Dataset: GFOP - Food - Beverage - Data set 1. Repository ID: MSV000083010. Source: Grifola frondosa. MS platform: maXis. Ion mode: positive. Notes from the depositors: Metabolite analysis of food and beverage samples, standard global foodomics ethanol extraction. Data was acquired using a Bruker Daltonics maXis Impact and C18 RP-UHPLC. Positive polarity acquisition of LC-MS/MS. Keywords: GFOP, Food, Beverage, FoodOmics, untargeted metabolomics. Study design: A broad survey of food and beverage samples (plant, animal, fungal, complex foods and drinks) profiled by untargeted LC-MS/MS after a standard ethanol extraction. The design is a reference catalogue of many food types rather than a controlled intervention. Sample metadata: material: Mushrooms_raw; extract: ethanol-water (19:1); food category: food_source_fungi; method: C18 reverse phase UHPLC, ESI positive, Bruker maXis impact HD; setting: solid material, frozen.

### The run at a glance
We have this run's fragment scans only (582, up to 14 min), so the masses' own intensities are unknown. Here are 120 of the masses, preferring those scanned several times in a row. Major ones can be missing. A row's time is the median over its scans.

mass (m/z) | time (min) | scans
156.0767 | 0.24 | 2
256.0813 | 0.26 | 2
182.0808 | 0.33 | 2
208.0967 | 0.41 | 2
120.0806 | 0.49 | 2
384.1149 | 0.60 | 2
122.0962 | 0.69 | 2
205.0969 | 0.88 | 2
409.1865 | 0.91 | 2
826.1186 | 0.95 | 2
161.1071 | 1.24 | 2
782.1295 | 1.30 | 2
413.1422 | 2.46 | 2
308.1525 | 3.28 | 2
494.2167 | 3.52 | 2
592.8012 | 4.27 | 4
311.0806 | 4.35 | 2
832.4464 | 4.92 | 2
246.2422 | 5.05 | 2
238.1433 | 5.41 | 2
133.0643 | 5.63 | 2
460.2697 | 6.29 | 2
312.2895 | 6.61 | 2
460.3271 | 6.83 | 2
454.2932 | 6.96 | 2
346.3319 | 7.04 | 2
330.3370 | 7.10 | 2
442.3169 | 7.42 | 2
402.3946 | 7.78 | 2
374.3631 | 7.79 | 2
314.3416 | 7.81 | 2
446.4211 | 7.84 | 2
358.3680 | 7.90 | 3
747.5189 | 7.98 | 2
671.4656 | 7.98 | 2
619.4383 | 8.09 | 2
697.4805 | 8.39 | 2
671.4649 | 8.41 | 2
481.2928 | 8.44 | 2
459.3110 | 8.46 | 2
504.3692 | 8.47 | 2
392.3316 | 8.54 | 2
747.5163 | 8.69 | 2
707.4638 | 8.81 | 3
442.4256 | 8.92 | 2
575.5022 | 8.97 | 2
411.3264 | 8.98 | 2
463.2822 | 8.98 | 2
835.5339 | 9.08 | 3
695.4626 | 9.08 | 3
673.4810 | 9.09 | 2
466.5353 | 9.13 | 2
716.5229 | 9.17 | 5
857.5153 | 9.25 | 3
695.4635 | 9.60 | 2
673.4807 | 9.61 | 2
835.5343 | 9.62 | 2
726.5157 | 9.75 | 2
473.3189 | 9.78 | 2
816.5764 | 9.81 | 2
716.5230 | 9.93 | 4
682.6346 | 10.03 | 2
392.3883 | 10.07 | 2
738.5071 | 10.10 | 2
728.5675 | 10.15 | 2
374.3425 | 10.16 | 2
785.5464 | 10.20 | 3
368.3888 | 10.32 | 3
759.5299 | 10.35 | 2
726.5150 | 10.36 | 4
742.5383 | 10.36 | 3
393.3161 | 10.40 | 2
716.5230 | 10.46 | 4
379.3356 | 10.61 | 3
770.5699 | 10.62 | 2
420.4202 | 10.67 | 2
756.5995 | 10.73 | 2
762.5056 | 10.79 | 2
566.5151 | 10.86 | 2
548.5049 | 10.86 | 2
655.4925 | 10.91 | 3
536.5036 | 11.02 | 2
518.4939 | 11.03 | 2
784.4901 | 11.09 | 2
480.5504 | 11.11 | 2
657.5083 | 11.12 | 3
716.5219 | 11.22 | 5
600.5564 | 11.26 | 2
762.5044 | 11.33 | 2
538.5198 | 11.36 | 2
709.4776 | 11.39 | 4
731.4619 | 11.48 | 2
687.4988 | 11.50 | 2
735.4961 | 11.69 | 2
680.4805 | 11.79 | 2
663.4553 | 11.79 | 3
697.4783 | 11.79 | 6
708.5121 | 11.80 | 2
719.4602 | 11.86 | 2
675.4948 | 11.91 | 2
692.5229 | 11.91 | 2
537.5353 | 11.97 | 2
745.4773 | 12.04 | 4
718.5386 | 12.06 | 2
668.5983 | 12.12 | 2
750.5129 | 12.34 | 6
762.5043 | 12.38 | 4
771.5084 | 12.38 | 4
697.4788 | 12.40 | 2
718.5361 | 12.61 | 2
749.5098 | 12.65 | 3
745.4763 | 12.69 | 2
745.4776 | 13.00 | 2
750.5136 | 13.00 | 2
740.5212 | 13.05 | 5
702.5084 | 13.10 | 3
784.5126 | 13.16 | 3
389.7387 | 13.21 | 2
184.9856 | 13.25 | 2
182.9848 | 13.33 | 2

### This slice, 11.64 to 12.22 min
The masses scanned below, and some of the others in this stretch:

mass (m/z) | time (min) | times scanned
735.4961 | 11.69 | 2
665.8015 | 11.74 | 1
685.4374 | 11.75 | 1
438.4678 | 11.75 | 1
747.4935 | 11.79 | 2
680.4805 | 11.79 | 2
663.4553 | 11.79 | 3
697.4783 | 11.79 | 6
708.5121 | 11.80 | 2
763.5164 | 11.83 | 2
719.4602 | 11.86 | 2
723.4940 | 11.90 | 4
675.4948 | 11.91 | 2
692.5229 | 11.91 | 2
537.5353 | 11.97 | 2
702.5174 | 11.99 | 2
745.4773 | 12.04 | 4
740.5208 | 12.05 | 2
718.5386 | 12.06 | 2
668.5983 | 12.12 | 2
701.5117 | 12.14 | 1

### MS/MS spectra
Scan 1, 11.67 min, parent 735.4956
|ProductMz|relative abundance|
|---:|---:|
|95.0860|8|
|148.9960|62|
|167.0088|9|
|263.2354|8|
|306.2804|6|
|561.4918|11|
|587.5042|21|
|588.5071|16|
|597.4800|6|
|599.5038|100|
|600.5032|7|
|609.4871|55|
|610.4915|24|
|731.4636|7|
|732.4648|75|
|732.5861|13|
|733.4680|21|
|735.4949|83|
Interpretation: Best ion formula, uncertain: C40H73NaO8P+. This scan alone may not settle the call. Estimated probability 0.56.
Structure candidates for C40H73O8P [M+Na]+, most likely first: CCC=CCC=CCC=CCCCCCCCC(=O)OC(COC(=O)CCCCCCCCCCCCCCCC)COP(=O)(O)OCC, p=0.24 | none of these, p=0.76

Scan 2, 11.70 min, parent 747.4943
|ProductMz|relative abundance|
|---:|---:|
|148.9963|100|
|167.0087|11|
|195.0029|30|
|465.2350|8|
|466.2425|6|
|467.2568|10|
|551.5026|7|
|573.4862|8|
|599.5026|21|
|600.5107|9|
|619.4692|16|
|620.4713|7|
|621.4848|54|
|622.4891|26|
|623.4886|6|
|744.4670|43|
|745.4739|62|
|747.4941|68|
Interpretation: Ion C41H73NaO8P+, likely [M+Na]+ of C41H73O8P; structure open. Estimated probability 0.94.
Structure candidates for C41H73O8P [M+Na]+, most likely first: CCC=CCC=CCC=CCCCCCCCC(=O)OC(COC(=O)CCCCCCCC=CCCCCCCCC)COP(=O)(O)OCC, p=0.24 | CCCC=CCC=CCCCCCCCC(=O)OCC(COP(=O)(O)OCC)OC(=O)CCCCCCCCCC=CCC=CCCCCC, p=0.07 | none of these, p=0.69

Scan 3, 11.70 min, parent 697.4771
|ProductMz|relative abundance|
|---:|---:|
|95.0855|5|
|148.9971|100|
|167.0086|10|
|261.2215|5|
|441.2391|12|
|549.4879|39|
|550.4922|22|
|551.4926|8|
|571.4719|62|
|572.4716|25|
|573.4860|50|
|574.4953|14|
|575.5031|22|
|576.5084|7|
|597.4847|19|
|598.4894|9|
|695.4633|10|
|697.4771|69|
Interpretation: Peaks explained: 573.4860 C35H66NaO4+, 571.4719 C35H64NaO4+, 148.9971 C2H7NaO4P+. Ion C37H71NaO8P+, likely [M+Na]+ of C37H71O8P; structure open. Estimated probability 0.77. Class: Glycerophospholipids.

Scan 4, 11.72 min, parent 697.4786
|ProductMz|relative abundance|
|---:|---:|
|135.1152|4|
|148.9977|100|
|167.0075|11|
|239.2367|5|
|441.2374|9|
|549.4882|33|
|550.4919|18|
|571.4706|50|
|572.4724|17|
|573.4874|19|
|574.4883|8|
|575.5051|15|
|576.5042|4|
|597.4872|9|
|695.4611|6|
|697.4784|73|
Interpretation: Fragments: 571.4706 C35H64NaO4+, 148.9977 C2H7NaO4P+. Ion C37H71NaO8P+, likely [M+Na]+ of C37H71O8P; structure open. Estimated probability 0.76.

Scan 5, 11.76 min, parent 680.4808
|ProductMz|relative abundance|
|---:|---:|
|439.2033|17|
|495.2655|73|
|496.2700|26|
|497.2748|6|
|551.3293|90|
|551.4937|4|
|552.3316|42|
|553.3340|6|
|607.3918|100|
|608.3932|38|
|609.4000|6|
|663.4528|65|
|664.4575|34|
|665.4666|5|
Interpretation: Peaks explained: 663.4528 C42H64O4P+, 607.3918 C38H56O4P+, 551.3293 C34H48O4P+, 495.2655 C30H40O4P+. [M+NH4]+ of C42H63O4P, probably Tris(2,4-di-tert-butylphenyl)phosphate, CC(C)(C)c1ccc(OP(=O)(Oc2ccc(C(C)(C)C)cc2C(C)(C)C)Oc2ccc(C(C)(C)C)cc2C(C)(C)C)c(C(C)(C)C)c1. Estimated probability 0.80.
Structure candidates for C42H63O4P [M+NH4]+, most likely first: Tris(2,4-di-tert-butylphenyl)phosphate, CC(C)(C)c1ccc(OP(=O)(Oc2ccc(C(C)(C)C)cc2C(C)(C)C)Oc2ccc(C(C)(C)C)cc2C(C)(C)C)c(C(C)(C)C)c1, p=0.80 | none of these, p=0.20

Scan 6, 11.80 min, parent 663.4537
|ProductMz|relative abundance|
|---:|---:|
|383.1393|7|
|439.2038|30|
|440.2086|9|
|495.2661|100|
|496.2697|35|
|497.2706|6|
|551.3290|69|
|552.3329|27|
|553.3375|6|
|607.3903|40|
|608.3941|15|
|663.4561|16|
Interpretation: Elutes with scan 5, and together they fit one molecule, C42H63O4P, as [M+NH4]+ there and [M+H]+ here. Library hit: Tris(2,4-di-tert-butylphenyl)phosphate; C42H63O4P; [M+H]+; CC(C)(C)c1ccc(OP(=O)(Oc2ccc(C(C)(C)C)cc2C(C)(C)C)Oc2ccc(C(C)(C)C)cc2C(C)(C)C)c(C(C)(C)C)c1.

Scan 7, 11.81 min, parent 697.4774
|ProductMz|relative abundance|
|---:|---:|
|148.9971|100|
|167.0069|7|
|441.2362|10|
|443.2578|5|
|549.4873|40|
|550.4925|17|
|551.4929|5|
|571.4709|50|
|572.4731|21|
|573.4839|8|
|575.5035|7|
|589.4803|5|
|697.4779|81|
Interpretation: Assigned product ions: 571.4709 C35H64NaO4+, 148.9971 C2H7NaO4P+. CCCCCCC=CCCCCCCCC(=O)OC(COC(=O)CCCCCCCCCCCCCCC)COP(=O)(O)OCC or a close isomer (C37H71O8P, [M+Na]+). Estimated probability 0.92.
Structure candidates for C37H71O8P [M+Na]+, most likely first: CCCCCCC=CCCCCCCCC(=O)OC(COC(=O)CCCCCCCCCCCCCCC)COP(=O)(O)OCC, p=0.29 | CCCCCCCCC=CCCCCCCCC(=O)OC(COC(=O)CCCCCCCCCCCCC)COP(=O)(O)OCC, p=0.06 | CCCCC=CCCCCCCCC(=O)OC(COC(=O)CCCCCCCCCCCCCCCCC)COP(=O)(O)OCC, p=0.05 | CCCCCC=CCCCCCCCC(=O)OC(COC(=O)CCCCCCCCCCCCCCCC)COP(=O)(O)OCC, p=0.03 | none of these, p=0.57

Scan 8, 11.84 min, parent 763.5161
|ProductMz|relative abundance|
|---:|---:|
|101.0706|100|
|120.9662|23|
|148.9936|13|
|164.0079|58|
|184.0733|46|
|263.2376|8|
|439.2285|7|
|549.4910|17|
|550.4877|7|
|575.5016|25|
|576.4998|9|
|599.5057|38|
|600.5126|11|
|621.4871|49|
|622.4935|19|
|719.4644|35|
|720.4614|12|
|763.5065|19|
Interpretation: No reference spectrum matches. Formula: undetermined. Losses from the precursor: C2H8NO4P to 622.4935. Small ions: 101.0706 C4H9N2O+.

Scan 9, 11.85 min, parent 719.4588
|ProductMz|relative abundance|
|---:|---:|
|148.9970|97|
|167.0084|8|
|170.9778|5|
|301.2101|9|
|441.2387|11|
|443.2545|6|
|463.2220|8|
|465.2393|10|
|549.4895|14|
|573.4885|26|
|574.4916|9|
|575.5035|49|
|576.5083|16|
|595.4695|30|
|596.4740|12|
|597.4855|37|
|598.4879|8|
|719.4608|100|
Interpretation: Comes out with scan 7, and together they fit one molecule, C37H71O8P, as [M+Na]+ there and [M+2Na-H]+ here. Going by this scan only: Tentatively the lipid PA 36:4 (C39H69O8P, [M+Na]+). This scan alone may not settle the call. Estimated probability 0.50.

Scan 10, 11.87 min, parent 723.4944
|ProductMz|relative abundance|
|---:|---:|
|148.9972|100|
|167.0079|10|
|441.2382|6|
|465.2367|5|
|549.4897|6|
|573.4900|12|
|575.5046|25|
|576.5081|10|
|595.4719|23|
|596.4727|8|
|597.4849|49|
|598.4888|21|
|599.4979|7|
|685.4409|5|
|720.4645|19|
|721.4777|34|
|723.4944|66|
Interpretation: Assigned product ions: 573.4900 C37H65O4+, 167.0079 C2H9NaO5P+, 148.9972 C2H7NaO4P+. Tentatively CCCCCC=CCC=CCCCCCCCC(=O)OCC(COP(=O)(O)OCC)OC(=O)CCCCCCCCCCCCCCC or a related isomer (C39H73O8P, [M+Na]+). Estimated probability 0.52.

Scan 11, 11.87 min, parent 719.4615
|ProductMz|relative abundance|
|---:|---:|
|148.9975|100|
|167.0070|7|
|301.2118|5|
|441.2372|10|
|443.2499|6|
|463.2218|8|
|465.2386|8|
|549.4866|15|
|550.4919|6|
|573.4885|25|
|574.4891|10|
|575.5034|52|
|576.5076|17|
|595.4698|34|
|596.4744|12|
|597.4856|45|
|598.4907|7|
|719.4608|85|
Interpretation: Elutes with scan 7, and together they fit one molecule, C37H71O8P, as [M+Na]+ there and [M+2Na-H]+ here. From this scan alone: Tentatively the lipid PA 36:4 (C39H69O8P, [M+Na]+). This scan alone may not settle the call. Estimated probability 0.51.

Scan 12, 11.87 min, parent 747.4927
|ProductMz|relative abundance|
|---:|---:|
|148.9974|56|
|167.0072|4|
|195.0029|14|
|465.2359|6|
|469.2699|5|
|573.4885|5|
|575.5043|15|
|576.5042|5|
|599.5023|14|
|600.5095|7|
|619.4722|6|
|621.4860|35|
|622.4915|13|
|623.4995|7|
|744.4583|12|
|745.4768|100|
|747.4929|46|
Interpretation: Fragments: 195.0029 C3H9NaO6P+, 148.9974 C2H7NaO4P+. Ion formula C41H73NaO8P+; adduct and structure open. Estimated probability 0.95.

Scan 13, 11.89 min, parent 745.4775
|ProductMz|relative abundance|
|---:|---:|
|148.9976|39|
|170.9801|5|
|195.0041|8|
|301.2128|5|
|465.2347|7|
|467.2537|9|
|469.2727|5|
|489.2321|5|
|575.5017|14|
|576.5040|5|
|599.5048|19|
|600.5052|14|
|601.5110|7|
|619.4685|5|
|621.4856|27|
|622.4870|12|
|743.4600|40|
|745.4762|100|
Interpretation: Ion C41H71NaO8P+, likely [M+Na]+ of C41H71O8P; structure open. This scan alone may not settle the call. Estimated probability 0.85.

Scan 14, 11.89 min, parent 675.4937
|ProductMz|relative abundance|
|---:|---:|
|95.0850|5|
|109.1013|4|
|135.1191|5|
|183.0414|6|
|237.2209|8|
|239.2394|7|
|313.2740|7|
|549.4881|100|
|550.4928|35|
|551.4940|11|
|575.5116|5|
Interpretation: Fragments: 549.4881 C35H65O4+, 237.2209 C16H29O+. Tentatively CCCCCCC=CCCCCCCCC(=O)OC(COC(=O)CCCCCCCCCCCCCCC)COP(=O)(O)OCC or a related isomer (C37H71O8P, [M+H]+). Estimated probability 0.60. Class: Glycerophospholipids.

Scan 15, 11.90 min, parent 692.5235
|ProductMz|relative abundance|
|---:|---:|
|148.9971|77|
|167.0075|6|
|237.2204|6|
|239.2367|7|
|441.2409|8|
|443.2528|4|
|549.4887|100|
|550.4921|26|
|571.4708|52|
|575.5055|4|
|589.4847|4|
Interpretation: Comes out with scan 14, and the two masses fit one molecule, C37H71O8P, as [M+H]+ there and [M+NH4]+ here. That would make the ion C37H75NO8P+.

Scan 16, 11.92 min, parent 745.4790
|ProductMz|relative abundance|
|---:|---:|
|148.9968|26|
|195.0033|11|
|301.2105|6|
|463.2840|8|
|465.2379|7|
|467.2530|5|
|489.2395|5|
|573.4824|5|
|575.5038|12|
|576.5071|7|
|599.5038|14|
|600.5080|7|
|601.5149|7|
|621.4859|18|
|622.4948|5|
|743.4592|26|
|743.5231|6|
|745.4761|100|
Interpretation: Ion C41H71NaO8P+, likely [M+Na]+ of C41H71O8P; structure open. This scan alone may not settle the call. Estimated probability 0.87.

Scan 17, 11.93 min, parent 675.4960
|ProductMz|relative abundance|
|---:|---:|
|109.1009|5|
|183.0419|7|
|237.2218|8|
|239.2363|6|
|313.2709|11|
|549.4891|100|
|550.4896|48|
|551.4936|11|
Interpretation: Assigned ions: 549.4891 C35H65O4+, 237.2218 C16H29O+. Tentatively CCCCCCC=CCCCCCCCC(=O)OC(COC(=O)CCCCCCCCCCCCCCC)COP(=O)(O)OCC or a related isomer (C37H71O8P, [M+H]+). Estimated probability 0.60. Class: Glycerophospholipids.

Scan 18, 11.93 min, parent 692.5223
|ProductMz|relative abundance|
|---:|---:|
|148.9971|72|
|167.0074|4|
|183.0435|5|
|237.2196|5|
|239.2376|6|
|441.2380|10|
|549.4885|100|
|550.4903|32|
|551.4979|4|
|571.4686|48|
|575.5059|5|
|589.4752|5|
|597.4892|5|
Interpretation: Elutes with scan 14, and together they fit one molecule, C37H71O8P, as [M+H]+ there and [M+NH4]+ here. That would make the ion C37H75NO8P+.

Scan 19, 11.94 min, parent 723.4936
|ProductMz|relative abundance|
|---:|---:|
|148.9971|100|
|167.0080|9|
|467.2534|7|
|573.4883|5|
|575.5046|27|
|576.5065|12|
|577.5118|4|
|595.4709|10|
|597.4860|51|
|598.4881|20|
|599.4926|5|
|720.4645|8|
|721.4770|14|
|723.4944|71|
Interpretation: Assigned product ions: 467.2534 C23H41NaO6P+, 167.0080 C2H9NaO5P+, 148.9971 C2H7NaO4P+. Tentatively CCCCCC=CCC=CCCCCCCCC(=O)OCC(COP(=O)(O)OCC)OC(=O)CCCCCCCCCCCCCCC or a related isomer (C39H73O8P, [M+Na]+). Estimated probability 0.53.

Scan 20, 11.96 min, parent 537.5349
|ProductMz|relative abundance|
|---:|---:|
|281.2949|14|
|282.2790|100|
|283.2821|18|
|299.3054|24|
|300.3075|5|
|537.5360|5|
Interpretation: Tentatively N-[2-(hexadecanoylamino)ethyl]hexadecanamide, CCCCCCCCCCCCCCCC(=O)NCCNC(=O)CCCCCCCCCCCCCCC or a related isomer (C34H68N2O2, [M+H]+). Estimated probability 0.68. Class: Fatty Acyls.

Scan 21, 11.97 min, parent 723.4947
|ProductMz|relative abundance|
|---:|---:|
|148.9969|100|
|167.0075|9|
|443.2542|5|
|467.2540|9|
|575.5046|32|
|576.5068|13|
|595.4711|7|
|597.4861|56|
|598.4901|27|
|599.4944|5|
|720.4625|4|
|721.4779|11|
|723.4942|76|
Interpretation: Fragments: 575.5046 C37H67O4+, 148.9969 C2H7NaO4P+. Tentatively CCCCCC=CCC=CCCCCCCCC(=O)OCC(COP(=O)(O)OCC)OC(=O)CCCCCCCCCCCCCCC or a related isomer (C39H73O8P, [M+Na]+). Estimated probability 0.53.

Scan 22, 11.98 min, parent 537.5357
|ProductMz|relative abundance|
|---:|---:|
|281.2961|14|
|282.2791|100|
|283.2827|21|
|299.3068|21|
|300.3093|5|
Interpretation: Assigned product ions: 299.3068 C18H39N2O+, 282.2791 C18H36NO+. Tentatively N-[2-(hexadecanoylamino)ethyl]hexadecanamide, CCCCCCCCCCCCCCCC(=O)NCCNC(=O)CCCCCCCCCCCCCCC or a related isomer (C34H68N2O2, [M+H]+). Estimated probability 0.68.

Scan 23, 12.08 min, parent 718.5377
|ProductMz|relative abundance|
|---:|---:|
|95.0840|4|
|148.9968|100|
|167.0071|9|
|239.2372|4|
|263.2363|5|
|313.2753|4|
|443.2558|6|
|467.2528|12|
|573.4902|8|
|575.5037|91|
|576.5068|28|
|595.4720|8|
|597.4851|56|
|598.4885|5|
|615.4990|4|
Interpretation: Assigned ions: 597.4851 C32H70O7P+, 575.5037 C37H67O4+. Ion formula C39H77NO8P+; adduct and structure open. Estimated probability 0.93. Class: Glycerophospholipids.

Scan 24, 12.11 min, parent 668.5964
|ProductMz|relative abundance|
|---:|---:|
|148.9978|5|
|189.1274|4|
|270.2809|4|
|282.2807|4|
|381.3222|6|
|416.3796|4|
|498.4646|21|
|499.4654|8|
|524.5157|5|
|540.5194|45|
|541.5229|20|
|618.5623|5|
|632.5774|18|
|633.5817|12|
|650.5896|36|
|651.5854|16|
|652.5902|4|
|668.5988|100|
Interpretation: Reads as inorganic or metal-containing ion. Estimated probability 0.80.

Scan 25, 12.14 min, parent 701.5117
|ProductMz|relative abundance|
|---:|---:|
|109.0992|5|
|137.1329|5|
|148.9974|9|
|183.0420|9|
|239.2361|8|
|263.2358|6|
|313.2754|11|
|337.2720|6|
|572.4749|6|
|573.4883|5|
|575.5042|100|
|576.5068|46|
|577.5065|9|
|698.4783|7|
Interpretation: Peaks explained: 575.5042 C37H67O4+, 313.2754 C19H37O3+. Tentatively 1-palmitoyl-2-linoleoyl-glycero-3-phosphoethanol, CCCCCC=CCC=CCCCCCCCC(=O)OC(COC(=O)CCCCCCCCCCCCCCC)COP(=O)(O)OCC or a related isomer (C39H73O8P, [M+H]+). Estimated probability 0.55. Class: Glycerophospholipids.

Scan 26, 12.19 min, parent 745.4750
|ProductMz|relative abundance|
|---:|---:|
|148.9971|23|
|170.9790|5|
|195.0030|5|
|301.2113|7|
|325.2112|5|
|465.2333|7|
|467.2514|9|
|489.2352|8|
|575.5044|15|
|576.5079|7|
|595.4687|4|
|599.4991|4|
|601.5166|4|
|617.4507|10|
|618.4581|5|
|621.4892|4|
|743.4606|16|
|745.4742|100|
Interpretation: Ion C41H71NaO8P+, likely [M+Na]+ of C41H71O8P; structure open. This scan alone may not settle the call. Estimated probability 0.73.

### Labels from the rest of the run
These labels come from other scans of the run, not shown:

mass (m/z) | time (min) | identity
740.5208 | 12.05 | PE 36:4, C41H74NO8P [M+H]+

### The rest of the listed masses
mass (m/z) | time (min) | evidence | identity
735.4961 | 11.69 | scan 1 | tentatively C40H73NaO8P+
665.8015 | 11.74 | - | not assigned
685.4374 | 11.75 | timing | probably [M+Na]+ of the molecule that gives 663.4553 (putatively Tris(2,4-di-tert-butylphenyl)phosphate), usually a lab contaminant
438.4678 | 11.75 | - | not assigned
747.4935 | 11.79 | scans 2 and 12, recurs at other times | probably C41H73O8P [M+Na]+ (perhaps background, or a peak's tail)
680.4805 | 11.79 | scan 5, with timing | probably [M+NH4]+ of the molecule that gives 663.4553 (putatively Tris(2,4-di-tert-butylphenyl)phosphate), usually a lab contaminant
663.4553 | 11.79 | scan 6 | putatively Tris(2,4-di-tert-butylphenyl)phosphate, C42H63O4P [M+H]+, usually a lab contaminant
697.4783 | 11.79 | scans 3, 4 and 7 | CCCCCCC=CCCCCCCCC(=O)OC(COC(=O)CCCCCCCCCCCCCCC)COP(=O)(O)OCC or an isomer, C37H71O8P [M+Na]+
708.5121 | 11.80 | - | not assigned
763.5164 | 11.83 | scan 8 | not assigned
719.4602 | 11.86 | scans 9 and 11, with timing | tentatively PA 36:4, C39H69O8P [M+Na]+, though it may just be [M+2Na-H]+ of the molecule that gives 697.4783 (C37H71O8P)
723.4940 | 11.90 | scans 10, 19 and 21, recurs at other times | tentatively CCCCCC=CCC=CCCCCCCCC(=O)OCC(COP(=O)(O)OCC)OC(=O)CCCCCCCCCCCCCCC or an isomer, C39H73O8P [M+Na]+ (perhaps background, or a peak's tail)
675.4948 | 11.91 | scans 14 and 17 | tentatively CCCCCCC=CCCCCCCCC(=O)OC(COC(=O)CCCCCCCCCCCCCCC)COP(=O)(O)OCC or an isomer, C37H71O8P [M+H]+
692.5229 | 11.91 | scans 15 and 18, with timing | probably [M+NH4]+ of the molecule that gives 675.4948 (C37H71O8P)
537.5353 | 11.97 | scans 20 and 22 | tentatively N-[2-(hexadecanoylamino)ethyl]hexadecanamide or an isomer, C34H68N2O2 [M+H]+, usually a lab contaminant
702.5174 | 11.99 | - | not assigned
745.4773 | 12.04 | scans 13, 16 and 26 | probably C41H71O8P [M+Na]+
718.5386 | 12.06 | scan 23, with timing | probably [M+NH4]+ of the molecule that gives 701.5117 (C39H73O8P)
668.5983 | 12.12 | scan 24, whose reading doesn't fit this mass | not assigned
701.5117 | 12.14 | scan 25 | tentatively 1-palmitoyl-2-linoleoyl-glycero-3-phosphoethanol or an isomer, C39H73O8P [M+H]+

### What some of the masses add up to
- At 11.79 min, 3 masses probably come from one molecule, putatively Tris(2,4-di-tert-butylphenyl)phosphate (C42H63O4P), usually a lab contaminant: 663.4553 [M+H]+, 685.4374 [M+Na]+ and 680.4805 [M+NH4]+.
- At 11.91 min, 2 masses probably come from one molecule, tentatively CCCCCCC=CCCCCCCCC(=O)OC(COC(=O)CCCCCCCCCCCCCCC)COP(=O)(O)OCC or an isomer (C37H71O8P): 675.4948 [M+H]+ and 692.5229 [M+NH4]+.
- At 12.14 min, 2 masses probably come from one molecule, tentatively 1-palmitoyl-2-linoleoyl-glycero-3-phosphoethanol or an isomer (C39H73O8P): 701.5117 [M+H]+ and 718.5386 [M+NH4]+.